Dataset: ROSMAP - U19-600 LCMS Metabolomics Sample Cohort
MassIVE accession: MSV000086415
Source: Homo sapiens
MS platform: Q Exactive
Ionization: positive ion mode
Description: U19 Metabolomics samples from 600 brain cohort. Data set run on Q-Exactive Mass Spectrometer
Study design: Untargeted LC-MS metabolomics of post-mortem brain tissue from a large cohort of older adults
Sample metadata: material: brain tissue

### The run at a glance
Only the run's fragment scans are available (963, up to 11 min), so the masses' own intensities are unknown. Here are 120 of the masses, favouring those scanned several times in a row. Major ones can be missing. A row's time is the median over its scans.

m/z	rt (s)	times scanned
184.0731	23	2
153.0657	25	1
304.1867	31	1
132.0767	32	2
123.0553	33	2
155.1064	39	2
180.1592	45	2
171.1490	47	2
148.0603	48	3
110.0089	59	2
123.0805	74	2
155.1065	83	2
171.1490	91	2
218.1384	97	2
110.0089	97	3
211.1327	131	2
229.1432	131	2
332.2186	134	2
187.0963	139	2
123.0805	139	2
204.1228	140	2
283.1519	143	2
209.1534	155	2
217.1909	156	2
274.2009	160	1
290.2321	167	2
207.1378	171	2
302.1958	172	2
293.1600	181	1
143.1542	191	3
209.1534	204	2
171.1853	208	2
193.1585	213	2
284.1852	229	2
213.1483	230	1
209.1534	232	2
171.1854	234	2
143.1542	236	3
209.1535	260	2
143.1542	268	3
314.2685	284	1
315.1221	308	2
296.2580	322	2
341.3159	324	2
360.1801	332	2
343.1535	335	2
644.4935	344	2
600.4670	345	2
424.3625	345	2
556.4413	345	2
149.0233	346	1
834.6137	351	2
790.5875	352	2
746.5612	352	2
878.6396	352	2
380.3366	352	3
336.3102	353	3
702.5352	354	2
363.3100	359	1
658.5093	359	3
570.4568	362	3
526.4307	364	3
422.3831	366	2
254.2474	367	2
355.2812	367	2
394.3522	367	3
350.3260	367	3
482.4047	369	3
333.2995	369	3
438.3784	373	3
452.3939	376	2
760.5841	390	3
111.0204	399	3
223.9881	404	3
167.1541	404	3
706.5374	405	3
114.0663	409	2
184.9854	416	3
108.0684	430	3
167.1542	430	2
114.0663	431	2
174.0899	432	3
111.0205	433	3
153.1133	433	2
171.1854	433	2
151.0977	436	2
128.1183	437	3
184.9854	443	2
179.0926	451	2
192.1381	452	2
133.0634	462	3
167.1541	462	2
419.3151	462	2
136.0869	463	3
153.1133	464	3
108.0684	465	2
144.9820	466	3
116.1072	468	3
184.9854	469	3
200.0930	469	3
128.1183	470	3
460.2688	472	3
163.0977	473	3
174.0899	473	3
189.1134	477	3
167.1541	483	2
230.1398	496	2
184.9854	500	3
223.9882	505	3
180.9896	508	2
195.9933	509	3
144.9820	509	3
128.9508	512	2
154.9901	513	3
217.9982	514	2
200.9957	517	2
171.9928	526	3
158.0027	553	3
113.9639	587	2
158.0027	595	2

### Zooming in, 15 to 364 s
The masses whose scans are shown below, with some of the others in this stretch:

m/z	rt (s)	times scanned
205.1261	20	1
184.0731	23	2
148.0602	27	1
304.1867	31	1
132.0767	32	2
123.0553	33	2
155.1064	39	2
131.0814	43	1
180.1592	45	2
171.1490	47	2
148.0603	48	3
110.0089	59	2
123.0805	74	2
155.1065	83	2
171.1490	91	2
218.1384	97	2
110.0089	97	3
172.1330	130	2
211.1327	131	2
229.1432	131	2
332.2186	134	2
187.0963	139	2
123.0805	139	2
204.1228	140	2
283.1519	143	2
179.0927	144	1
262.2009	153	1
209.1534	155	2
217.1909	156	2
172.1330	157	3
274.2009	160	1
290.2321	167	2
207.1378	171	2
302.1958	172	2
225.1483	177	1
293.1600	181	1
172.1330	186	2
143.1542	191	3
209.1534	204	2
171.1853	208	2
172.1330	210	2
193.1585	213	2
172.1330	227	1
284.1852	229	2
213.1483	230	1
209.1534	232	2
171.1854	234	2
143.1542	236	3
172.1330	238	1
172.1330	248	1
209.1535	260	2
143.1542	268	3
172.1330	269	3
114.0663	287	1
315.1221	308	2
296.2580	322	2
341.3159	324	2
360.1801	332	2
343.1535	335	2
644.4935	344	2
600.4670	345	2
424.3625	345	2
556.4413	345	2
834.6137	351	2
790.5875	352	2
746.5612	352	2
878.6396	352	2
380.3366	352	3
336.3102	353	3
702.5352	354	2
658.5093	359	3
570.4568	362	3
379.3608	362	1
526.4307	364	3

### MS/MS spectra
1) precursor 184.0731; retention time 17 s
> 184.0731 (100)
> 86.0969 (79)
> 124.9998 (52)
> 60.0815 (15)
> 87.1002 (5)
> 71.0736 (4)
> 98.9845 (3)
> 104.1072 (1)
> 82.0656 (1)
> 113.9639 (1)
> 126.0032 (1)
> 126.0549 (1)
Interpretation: Phosphocholine, C5H15NO4P, [M]+, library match (level 2). SMILES C[N+](C)(C)CCOP(=O)(O)O.
Peak formulas, by exact mass: 60.0815 = C3H10N+ protonated trimethylamine; 86.0969 = C5H12N+; 98.9845 = H4O4P+; 104.1072 = C5H14NO+ choline; 124.9998 = C2H6O4P+; 184.0731 = C5H15NO4P+ precursor

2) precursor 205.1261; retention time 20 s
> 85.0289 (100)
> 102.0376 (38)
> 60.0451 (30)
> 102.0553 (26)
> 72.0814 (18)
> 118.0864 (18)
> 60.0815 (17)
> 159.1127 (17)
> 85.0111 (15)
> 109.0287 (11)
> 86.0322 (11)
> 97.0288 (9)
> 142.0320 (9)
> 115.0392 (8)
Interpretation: Composition C9H18NO4+; not identified further. The selected precursor is its M+1 isotope peak. Estimated probability 0.98.

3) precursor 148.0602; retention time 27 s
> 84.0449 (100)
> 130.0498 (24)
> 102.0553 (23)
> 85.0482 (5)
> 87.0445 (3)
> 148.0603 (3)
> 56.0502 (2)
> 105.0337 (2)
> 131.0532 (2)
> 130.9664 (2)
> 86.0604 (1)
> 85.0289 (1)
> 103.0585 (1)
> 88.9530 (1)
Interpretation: Putatively glutamic acid (C5H9NO4, [M+H]+): NC(CCC(=O)O)C(=O)O.
Peak formulas, by exact mass: 56.0502 = C3H6N+; 84.0449 = C4H6NO+; 85.0289 = C4H5O2+; 102.0553 = C4H8NO2+; 130.0498 = C5H8NO3+; 148.0603 = C5H10NO4+ precursor

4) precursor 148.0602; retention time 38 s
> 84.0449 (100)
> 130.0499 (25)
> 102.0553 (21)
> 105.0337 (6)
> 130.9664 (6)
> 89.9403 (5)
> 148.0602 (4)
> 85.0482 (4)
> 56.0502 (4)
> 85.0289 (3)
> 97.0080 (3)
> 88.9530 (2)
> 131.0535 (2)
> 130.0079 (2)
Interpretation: C5H9NO4, seen as [M+H]+. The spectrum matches glutamic acid, OC(=O)C(N)CCC(=O)O (MSI level 2).
Peak formulas, by exact mass: 56.0502 = C3H6N+; 84.0449 = C4H6NO+; 85.0289 = C4H5O2+; 102.0553 = C4H8NO2+; 130.0499 = C5H8NO3+; 148.0602 = C5H10NO4+ precursor

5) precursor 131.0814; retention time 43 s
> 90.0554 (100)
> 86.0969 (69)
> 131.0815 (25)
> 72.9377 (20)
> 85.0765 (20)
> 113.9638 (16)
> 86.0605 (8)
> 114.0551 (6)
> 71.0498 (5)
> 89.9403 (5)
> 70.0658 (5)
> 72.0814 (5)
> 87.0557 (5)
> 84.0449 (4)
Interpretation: Composition C5H11N2O2+; not identified further. Estimated probability 1.00.
Peak formulas, by exact mass: 70.0658 = C4H8N+; 71.0498 = C4H7O+; 72.0814 = C4H10N+; 84.0449 = C4H6NO+; 85.0765 = C4H9N2+; 86.0605 = C4H8NO+; 87.0557 = C3H7N2O+; 90.0554 = C3H8NO2+; 114.0551 = C5H8NO2+; 131.0815 = C5H11N2O2+ precursor

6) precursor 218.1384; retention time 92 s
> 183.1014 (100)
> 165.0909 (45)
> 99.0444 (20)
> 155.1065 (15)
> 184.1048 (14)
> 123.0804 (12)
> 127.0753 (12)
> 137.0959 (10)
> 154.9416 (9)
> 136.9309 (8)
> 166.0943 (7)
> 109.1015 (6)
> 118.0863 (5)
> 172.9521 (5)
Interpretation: C10H20NO4+; most likely C10H16O4 as [M+NH4]+. No structure assigned. Estimated probability 0.96.
Structure candidates for C10H16O4 [M+NH4]+, most likely first: 6,9-dioxo-decanoic acid, CC(=O)CCC(=O)CCCCC(=O)O: 17%; none of these: 83%
Peak formulas, by exact mass: 99.0444 = C5H7O2+; 109.1015 = C8H13+; 123.0804 = C8H11O+; 127.0753 = C7H11O2+; 137.0959 = C9H13O+; 155.1065 = C9H15O2+; 165.0909 = C10H13O2+; 183.1014 = C10H15O3+

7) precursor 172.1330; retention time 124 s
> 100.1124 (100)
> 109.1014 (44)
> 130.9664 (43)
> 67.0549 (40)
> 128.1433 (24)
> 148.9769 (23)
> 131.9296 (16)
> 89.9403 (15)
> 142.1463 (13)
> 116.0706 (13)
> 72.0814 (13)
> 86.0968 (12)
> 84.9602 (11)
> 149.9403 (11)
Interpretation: Composition C9H18NO2+; not identified further. Estimated probability 1.00.
Peak formulas, by exact mass: 67.0549 = C5H7+; 109.1014 = C8H13+

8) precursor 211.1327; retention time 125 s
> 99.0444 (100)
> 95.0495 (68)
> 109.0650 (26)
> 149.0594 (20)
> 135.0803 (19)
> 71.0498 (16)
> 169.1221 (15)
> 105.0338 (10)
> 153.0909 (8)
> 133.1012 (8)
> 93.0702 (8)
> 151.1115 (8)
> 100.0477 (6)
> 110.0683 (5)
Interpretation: Composition C12H19O3+; not identified further. Estimated probability 1.00.
Peak formulas, by exact mass: 71.0498 = C4H7O+; 93.0702 = C7H9+; 95.0495 = C6H7O+; 99.0444 = C5H7O2+; 105.0338 = C7H5O+; 109.0650 = C7H9O+; 133.1012 = C10H13+; 135.0803 = C9H11O+; 149.0594 = C9H9O2+; 151.1115 = C10H15O+; 153.0909 = C9H13O2+; 169.1221 = C10H17O2+

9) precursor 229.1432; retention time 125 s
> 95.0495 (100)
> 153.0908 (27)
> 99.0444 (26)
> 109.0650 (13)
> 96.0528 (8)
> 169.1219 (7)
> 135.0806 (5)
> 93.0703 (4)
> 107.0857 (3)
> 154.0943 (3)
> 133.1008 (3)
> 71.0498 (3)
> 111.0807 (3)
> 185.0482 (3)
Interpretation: C12H21O4+; most likely C12H20O4 as [M+H]+. No structure assigned. Estimated probability 0.91.
Peak formulas, by exact mass: 95.0495 = C6H7O+; 99.0444 = C5H7O2+; 109.0650 = C7H9O+; 135.0806 = C9H11O+; 153.0908 = C9H13O2+; 169.1219 = C10H17O2+

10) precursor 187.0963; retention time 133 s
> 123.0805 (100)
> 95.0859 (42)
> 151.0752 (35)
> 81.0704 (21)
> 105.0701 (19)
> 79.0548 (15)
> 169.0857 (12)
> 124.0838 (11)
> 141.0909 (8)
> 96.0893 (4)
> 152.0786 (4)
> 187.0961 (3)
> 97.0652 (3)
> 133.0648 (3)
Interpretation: Composition C9H15O4+; not identified further. Estimated probability 1.00.
Peak formulas, by exact mass: 79.0548 = C6H7+; 81.0704 = C6H9+; 95.0859 = C7H11+; 105.0701 = C8H9+; 123.0805 = C8H11O+; 141.0909 = C8H13O2+; 151.0752 = C9H11O2+; 169.0857 = C9H13O3+; 187.0961 = C9H15O4+ precursor

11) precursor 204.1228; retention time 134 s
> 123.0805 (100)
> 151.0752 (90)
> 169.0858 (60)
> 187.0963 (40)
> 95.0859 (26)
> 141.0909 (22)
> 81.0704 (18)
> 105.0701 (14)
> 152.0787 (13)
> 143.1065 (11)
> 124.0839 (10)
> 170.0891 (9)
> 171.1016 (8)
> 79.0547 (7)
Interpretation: Composition C9H18NO4+; not identified further. Estimated probability 1.00.
Peak formulas, by exact mass: 79.0547 = C6H7+; 81.0704 = C6H9+; 95.0859 = C7H11+; 105.0701 = C8H9+; 123.0805 = C8H11O+; 141.0909 = C8H13O2+; 143.1065 = C8H15O2+; 151.0752 = C9H11O2+; 169.0858 = C9H13O3+; 187.0963 = C9H15O4+

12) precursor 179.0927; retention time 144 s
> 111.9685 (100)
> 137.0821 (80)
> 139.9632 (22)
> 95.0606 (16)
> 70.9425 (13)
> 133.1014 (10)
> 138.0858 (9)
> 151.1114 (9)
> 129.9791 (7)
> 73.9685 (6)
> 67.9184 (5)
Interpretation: Losses from the precursor: C2H2O to 137.0821. By mass alone: 137.0821 C6H9N4+, 133.1014 C10H13+, 95.0606 C5H7N2+. No confident formula. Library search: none.

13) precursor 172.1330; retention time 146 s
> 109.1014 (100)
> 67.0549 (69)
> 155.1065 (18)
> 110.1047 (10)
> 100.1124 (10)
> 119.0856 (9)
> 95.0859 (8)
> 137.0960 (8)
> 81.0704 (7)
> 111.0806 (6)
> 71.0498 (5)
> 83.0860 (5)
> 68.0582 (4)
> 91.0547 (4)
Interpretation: C9H18NO2+; most likely C9H14O2 as [M+NH4]+. No structure assigned. Estimated probability 0.94.
Peak formulas, by exact mass: 67.0549 = C5H7+; 71.0498 = C4H7O+; 81.0704 = C6H9+; 83.0860 = C6H11+; 91.0547 = C7H7+; 95.0859 = C7H11+; 109.1014 = C8H13+; 111.0806 = C7H11O+; 119.0856 = C9H11+; 137.0960 = C9H13O+; 155.1065 = C9H15O2+

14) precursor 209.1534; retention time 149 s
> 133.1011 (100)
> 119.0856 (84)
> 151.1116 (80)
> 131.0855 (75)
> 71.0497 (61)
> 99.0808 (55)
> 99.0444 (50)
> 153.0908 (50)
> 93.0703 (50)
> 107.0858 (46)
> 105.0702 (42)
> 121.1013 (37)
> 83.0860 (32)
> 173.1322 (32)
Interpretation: Composition C13H21O2+; not identified further. Estimated probability 1.00.
Peak formulas, by exact mass: 71.0497 = C4H7O+; 83.0860 = C6H11+; 93.0703 = C7H9+; 99.0444 = C5H7O2+; 99.0808 = C6H11O+; 105.0702 = C8H9+; 107.0858 = C8H11+; 119.0856 = C9H11+; 121.1013 = C9H13+; 131.0855 = C10H11+; 133.1011 = C10H13+; 151.1116 = C10H15O+; 153.0908 = C9H13O2+; 173.1322 = C13H17+

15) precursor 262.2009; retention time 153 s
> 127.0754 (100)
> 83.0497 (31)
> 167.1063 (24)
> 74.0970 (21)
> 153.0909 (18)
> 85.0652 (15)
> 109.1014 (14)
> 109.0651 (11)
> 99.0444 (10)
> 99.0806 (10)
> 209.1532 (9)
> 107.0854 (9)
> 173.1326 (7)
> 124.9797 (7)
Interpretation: Composition C13H28NO4+; not identified further. Estimated probability 0.93.
Peak formulas, by exact mass: 83.0497 = C5H7O+; 85.0652 = C5H9O+; 99.0444 = C5H7O2+; 99.0806 = C6H11O+; 107.0854 = C8H11+; 109.0651 = C7H9O+; 109.1014 = C8H13+; 127.0754 = C7H11O2+; 167.1063 = C10H15O2+; 173.1326 = C13H17+; 209.1532 = C13H21O2+

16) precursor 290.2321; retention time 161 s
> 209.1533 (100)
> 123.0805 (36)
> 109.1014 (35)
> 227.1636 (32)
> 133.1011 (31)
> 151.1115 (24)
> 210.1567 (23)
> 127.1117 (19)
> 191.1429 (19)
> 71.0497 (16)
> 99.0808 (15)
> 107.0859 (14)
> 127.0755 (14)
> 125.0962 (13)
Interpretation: Composition C15H32NO4+; not identified further. Estimated probability 0.92.
Peak formulas, by exact mass: 71.0497 = C4H7O+; 99.0808 = C6H11O+; 107.0859 = C8H11+; 109.1014 = C8H13+; 123.0805 = C8H11O+; 125.0962 = C8H13O+; 127.0755 = C7H11O2+; 127.1117 = C8H15O+; 133.1011 = C10H13+; 151.1115 = C10H15O+; 191.1429 = C13H19O+; 209.1533 = C13H21O2+; 227.1636 = C13H23O3+

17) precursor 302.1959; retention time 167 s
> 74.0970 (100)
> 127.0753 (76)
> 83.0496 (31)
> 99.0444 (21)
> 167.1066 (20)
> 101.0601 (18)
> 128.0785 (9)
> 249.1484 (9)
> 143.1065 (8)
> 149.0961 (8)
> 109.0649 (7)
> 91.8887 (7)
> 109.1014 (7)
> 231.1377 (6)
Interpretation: Composition C15H28NO5+; not identified further. Estimated probability 0.98.
Peak formulas, by exact mass: 83.0496 = C5H7O+; 99.0444 = C5H7O2+; 101.0601 = C5H9O2+; 109.0649 = C7H9O+; 109.1014 = C8H13+; 127.0753 = C7H11O2+; 143.1065 = C8H15O2+; 149.0961 = C10H13O+; 167.1066 = C10H15O2+; 231.1377 = C15H19O2+; 249.1484 = C15H21O3+

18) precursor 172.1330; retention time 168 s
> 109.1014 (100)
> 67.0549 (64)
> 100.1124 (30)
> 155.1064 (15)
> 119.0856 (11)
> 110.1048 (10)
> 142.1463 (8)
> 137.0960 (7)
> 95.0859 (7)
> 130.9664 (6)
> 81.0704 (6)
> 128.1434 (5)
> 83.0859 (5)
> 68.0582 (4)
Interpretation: Composition C9H18NO2+; not identified further. Estimated probability 1.00.
Peak formulas, by exact mass: 67.0549 = C5H7+; 81.0704 = C6H9+; 83.0859 = C6H11+; 95.0859 = C7H11+; 109.1014 = C8H13+; 119.0856 = C9H11+; 137.0960 = C9H13O+; 155.1064 = C9H15O2+

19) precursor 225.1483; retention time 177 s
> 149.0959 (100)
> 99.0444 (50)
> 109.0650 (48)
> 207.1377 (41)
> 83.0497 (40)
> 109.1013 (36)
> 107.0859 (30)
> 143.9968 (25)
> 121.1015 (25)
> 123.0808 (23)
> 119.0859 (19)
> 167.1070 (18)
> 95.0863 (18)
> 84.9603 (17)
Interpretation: Composition C13H21O3+; not identified further. Estimated probability 1.00.
Peak formulas, by exact mass: 83.0497 = C5H7O+; 95.0863 = C7H11+; 99.0444 = C5H7O2+; 107.0859 = C8H11+; 109.0650 = C7H9O+; 109.1013 = C8H13+; 119.0859 = C9H11+; 121.1015 = C9H13+; 123.0808 = C8H11O+; 149.0959 = C10H13O+; 167.1070 = C10H15O2+; 207.1377 = C13H19O2+

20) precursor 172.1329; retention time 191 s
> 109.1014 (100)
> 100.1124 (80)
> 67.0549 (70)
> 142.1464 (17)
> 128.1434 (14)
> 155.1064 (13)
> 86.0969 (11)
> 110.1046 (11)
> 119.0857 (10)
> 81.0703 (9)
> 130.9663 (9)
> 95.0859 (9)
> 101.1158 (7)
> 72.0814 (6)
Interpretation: Composition C9H18NO2+; not identified further. Estimated probability 1.00.
Peak formulas, by exact mass: 67.0549 = C5H7+; 81.0703 = C6H9+; 95.0859 = C7H11+; 109.1014 = C8H13+; 119.0857 = C9H11+; 155.1064 = C9H15O2+

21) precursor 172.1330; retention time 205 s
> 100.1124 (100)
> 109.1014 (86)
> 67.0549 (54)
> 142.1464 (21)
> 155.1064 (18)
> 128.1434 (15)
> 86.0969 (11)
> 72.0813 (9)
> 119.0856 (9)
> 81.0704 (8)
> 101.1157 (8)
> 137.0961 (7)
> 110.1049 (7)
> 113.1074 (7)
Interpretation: Composition C9H18NO2+; not identified further. Estimated probability 1.00.
Peak formulas, by exact mass: 67.0549 = C5H7+; 81.0704 = C6H9+; 109.1014 = C8H13+; 119.0856 = C9H11+; 137.0961 = C9H13O+; 155.1064 = C9H15O2+

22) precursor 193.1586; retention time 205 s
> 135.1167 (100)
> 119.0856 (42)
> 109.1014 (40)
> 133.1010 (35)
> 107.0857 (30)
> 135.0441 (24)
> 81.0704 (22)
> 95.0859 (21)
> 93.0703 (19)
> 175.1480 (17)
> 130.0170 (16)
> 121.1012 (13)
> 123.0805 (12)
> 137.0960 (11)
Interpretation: Composition C13H21O+; not identified further. Estimated probability 1.00.
Structure candidates for C13H20O [M+H]+, most likely first: Ionone, CC(=O)C=CC1C(C)=CCCC1(C)C: 11%; none of these: 89%
Peak formulas, by exact mass: 81.0704 = C6H9+; 93.0703 = C7H9+; 95.0859 = C7H11+; 107.0857 = C8H11+; 109.1014 = C8H13+; 119.0856 = C9H11+; 121.1012 = C9H13+; 123.0805 = C8H11O+; 133.1010 = C10H13+; 135.1167 = C10H15+; 137.0960 = C9H13O+; 175.1480 = C13H19+

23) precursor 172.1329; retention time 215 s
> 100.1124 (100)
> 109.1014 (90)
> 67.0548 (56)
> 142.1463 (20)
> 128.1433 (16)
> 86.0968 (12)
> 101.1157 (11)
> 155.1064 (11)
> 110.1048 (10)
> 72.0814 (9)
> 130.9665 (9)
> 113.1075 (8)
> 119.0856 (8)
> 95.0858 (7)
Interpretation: Composition C9H18NO2+; not identified further. Estimated probability 1.00.
Peak formulas, by exact mass: 67.0548 = C5H7+; 95.0858 = C7H11+; 109.1014 = C8H13+; 119.0856 = C9H11+; 155.1064 = C9H15O2+

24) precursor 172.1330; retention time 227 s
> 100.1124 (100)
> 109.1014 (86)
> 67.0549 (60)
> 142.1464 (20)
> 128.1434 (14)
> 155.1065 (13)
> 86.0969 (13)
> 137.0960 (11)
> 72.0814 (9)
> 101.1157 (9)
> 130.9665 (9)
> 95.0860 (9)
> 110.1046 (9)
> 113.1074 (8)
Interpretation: Composition C9H18NO2+; not identified further. Estimated probability 1.00.
Peak formulas, by exact mass: 67.0549 = C5H7+; 95.0860 = C7H11+; 109.1014 = C8H13+; 137.0960 = C9H13O+; 155.1065 = C9H15O2+

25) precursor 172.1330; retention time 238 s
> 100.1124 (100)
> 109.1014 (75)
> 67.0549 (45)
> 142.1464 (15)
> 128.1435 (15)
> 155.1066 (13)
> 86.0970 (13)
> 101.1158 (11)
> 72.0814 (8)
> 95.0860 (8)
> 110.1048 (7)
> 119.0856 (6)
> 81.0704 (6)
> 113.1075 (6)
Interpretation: Composition C9H18NO2+; not identified further. Estimated probability 1.00.
Peak formulas, by exact mass: 67.0549 = C5H7+; 81.0704 = C6H9+; 95.0860 = C7H11+; 109.1014 = C8H13+; 119.0856 = C9H11+; 155.1066 = C9H15O2+

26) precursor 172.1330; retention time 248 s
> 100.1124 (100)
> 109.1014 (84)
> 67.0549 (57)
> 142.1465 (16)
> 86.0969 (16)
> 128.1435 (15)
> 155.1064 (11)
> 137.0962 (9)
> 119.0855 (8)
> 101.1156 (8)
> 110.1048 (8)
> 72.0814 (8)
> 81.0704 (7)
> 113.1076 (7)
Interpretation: Composition C9H18NO2+; not identified further. Estimated probability 1.00.
Peak formulas, by exact mass: 67.0549 = C5H7+; 81.0704 = C6H9+; 109.1014 = C8H13+; 119.0855 = C9H11+; 137.0962 = C9H13O+; 155.1064 = C9H15O2+

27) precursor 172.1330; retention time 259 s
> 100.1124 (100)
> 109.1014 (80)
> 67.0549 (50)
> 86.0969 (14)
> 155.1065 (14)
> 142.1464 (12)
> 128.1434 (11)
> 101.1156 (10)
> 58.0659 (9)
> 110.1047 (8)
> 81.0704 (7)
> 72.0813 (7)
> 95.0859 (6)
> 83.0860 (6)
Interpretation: Composition C9H18NO2+; not identified further. Estimated probability 1.00.
Peak formulas, by exact mass: 67.0549 = C5H7+; 81.0704 = C6H9+; 83.0860 = C6H11+; 95.0859 = C7H11+; 109.1014 = C8H13+; 155.1065 = C9H15O2+

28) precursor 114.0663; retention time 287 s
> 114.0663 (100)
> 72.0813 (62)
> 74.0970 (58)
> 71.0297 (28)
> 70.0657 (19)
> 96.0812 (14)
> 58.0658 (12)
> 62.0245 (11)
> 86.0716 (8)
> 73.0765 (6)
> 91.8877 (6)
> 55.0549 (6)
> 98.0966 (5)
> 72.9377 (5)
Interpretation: Ion formula probably C4H8N3O+. The call may need more than this one scan. Much of the strong signal is not assigned to this ion.

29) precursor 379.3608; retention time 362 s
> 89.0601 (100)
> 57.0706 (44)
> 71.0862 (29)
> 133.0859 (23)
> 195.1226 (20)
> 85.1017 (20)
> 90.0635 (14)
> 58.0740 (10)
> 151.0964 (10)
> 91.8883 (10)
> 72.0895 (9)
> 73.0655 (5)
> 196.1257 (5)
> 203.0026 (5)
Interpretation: Ion formula probably C21H48NO4+. The selected precursor is its M+1 isotope peak. Estimated probability 0.57.

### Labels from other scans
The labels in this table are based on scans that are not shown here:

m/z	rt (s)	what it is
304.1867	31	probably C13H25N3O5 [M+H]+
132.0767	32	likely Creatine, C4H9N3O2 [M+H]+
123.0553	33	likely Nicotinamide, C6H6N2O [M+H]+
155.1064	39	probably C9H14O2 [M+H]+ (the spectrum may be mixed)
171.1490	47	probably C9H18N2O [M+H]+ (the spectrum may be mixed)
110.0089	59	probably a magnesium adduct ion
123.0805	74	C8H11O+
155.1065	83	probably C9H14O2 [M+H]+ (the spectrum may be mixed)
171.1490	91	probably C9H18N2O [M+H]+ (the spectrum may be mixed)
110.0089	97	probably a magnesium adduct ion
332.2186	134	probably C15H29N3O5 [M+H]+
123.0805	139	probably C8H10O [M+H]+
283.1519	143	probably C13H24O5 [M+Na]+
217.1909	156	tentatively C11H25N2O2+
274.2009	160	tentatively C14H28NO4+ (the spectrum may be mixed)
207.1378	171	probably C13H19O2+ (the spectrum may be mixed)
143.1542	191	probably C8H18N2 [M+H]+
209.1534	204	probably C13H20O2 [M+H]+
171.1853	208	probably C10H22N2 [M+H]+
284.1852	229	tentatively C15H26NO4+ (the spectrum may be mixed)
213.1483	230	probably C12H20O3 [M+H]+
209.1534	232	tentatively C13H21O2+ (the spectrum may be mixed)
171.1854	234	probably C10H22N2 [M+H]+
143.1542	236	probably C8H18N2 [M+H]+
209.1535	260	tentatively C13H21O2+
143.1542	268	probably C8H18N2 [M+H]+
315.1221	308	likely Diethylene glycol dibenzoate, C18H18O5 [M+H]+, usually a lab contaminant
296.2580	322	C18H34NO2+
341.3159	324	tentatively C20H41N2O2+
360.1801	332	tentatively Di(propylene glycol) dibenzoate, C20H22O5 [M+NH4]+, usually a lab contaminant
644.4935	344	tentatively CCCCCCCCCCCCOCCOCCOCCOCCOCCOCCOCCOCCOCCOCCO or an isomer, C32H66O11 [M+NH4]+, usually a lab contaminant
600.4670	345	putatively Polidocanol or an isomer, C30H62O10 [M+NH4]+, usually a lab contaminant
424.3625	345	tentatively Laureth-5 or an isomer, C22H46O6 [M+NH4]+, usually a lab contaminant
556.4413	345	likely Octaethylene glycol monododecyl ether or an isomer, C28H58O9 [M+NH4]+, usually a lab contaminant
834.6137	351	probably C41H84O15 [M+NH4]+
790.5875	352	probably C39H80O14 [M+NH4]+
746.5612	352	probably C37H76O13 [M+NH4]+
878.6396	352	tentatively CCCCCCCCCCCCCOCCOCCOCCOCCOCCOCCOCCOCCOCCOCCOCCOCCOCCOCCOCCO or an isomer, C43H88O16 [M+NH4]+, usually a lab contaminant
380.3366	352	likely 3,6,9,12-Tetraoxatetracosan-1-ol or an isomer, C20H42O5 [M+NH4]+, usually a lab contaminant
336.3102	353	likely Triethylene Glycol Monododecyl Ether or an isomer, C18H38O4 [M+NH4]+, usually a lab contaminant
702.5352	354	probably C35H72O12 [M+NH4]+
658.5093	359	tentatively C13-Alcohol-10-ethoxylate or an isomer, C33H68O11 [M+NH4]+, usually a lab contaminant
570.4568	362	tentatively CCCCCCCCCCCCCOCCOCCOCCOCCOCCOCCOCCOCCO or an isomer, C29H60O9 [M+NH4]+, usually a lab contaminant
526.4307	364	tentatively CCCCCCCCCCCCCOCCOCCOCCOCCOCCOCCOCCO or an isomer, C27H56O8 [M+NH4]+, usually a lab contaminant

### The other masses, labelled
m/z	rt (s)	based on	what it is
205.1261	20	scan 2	perhaps an isotope peak of C9H18NO4+
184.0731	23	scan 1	putatively Phosphocholine, C5H15NO4P [M]+
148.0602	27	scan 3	putatively glutamic acid, C5H9NO4 [M+H]+
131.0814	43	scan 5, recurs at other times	C5H11N2O2+ (perhaps background, or a peak's tail)
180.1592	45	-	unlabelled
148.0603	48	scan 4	putatively glutamic acid, C5H9NO4 [M+H]+
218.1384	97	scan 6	probably C10H16O4 [M+NH4]+
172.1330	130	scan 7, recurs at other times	C9H18NO2+ (perhaps background, or a peak's tail)
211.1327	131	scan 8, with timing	probably [M+H-H2O]+ of the molecule that gives 229.1432 (C12H20O4)
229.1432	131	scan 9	probably C12H20O4 [M+H]+
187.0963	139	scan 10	C9H15O4+
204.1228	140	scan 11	C9H18NO4+
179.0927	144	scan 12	unlabelled
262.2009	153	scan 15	C13H28NO4+
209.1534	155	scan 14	C13H21O2+
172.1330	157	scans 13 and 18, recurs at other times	probably C9H14O2 [M+NH4]+ (perhaps background, or a peak's tail)
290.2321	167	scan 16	C15H32NO4+
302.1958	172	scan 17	C15H28NO5+
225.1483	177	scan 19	C13H21O3+
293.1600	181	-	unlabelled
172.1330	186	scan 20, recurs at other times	C9H18NO2+ (perhaps background, or a peak's tail)
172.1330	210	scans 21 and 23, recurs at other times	C9H18NO2+ (perhaps background, or a peak's tail)
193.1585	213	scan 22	C13H21O+
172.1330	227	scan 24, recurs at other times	C9H18NO2+ (perhaps background, or a peak's tail)
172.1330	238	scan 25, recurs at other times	C9H18NO2+ (perhaps background, or a peak's tail)
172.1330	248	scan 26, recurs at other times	C9H18NO2+ (perhaps background, or a peak's tail)
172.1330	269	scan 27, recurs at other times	C9H18NO2+ (perhaps background, or a peak's tail)
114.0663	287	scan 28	tentatively C4H8N3O+ (the spectrum may be mixed)
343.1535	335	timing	probably [M+H]+ of the molecule that gives 360.1801 (tentatively Di(propylene glycol) dibenzoate), usually a lab contaminant
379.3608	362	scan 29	perhaps an isotope peak of C21H48NO4+

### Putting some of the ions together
- At 131 s, 2 masses probably come from one molecule, C12H20O4: 229.1432 [M+H]+ and 211.1327 [M+H-H2O]+.
- At 332 s, 2 masses probably come from one molecule, tentatively Di(propylene glycol) dibenzoate (C20H22O5), usually a lab contaminant: 360.1801 [M+NH4]+ and 343.1535 [M+H]+.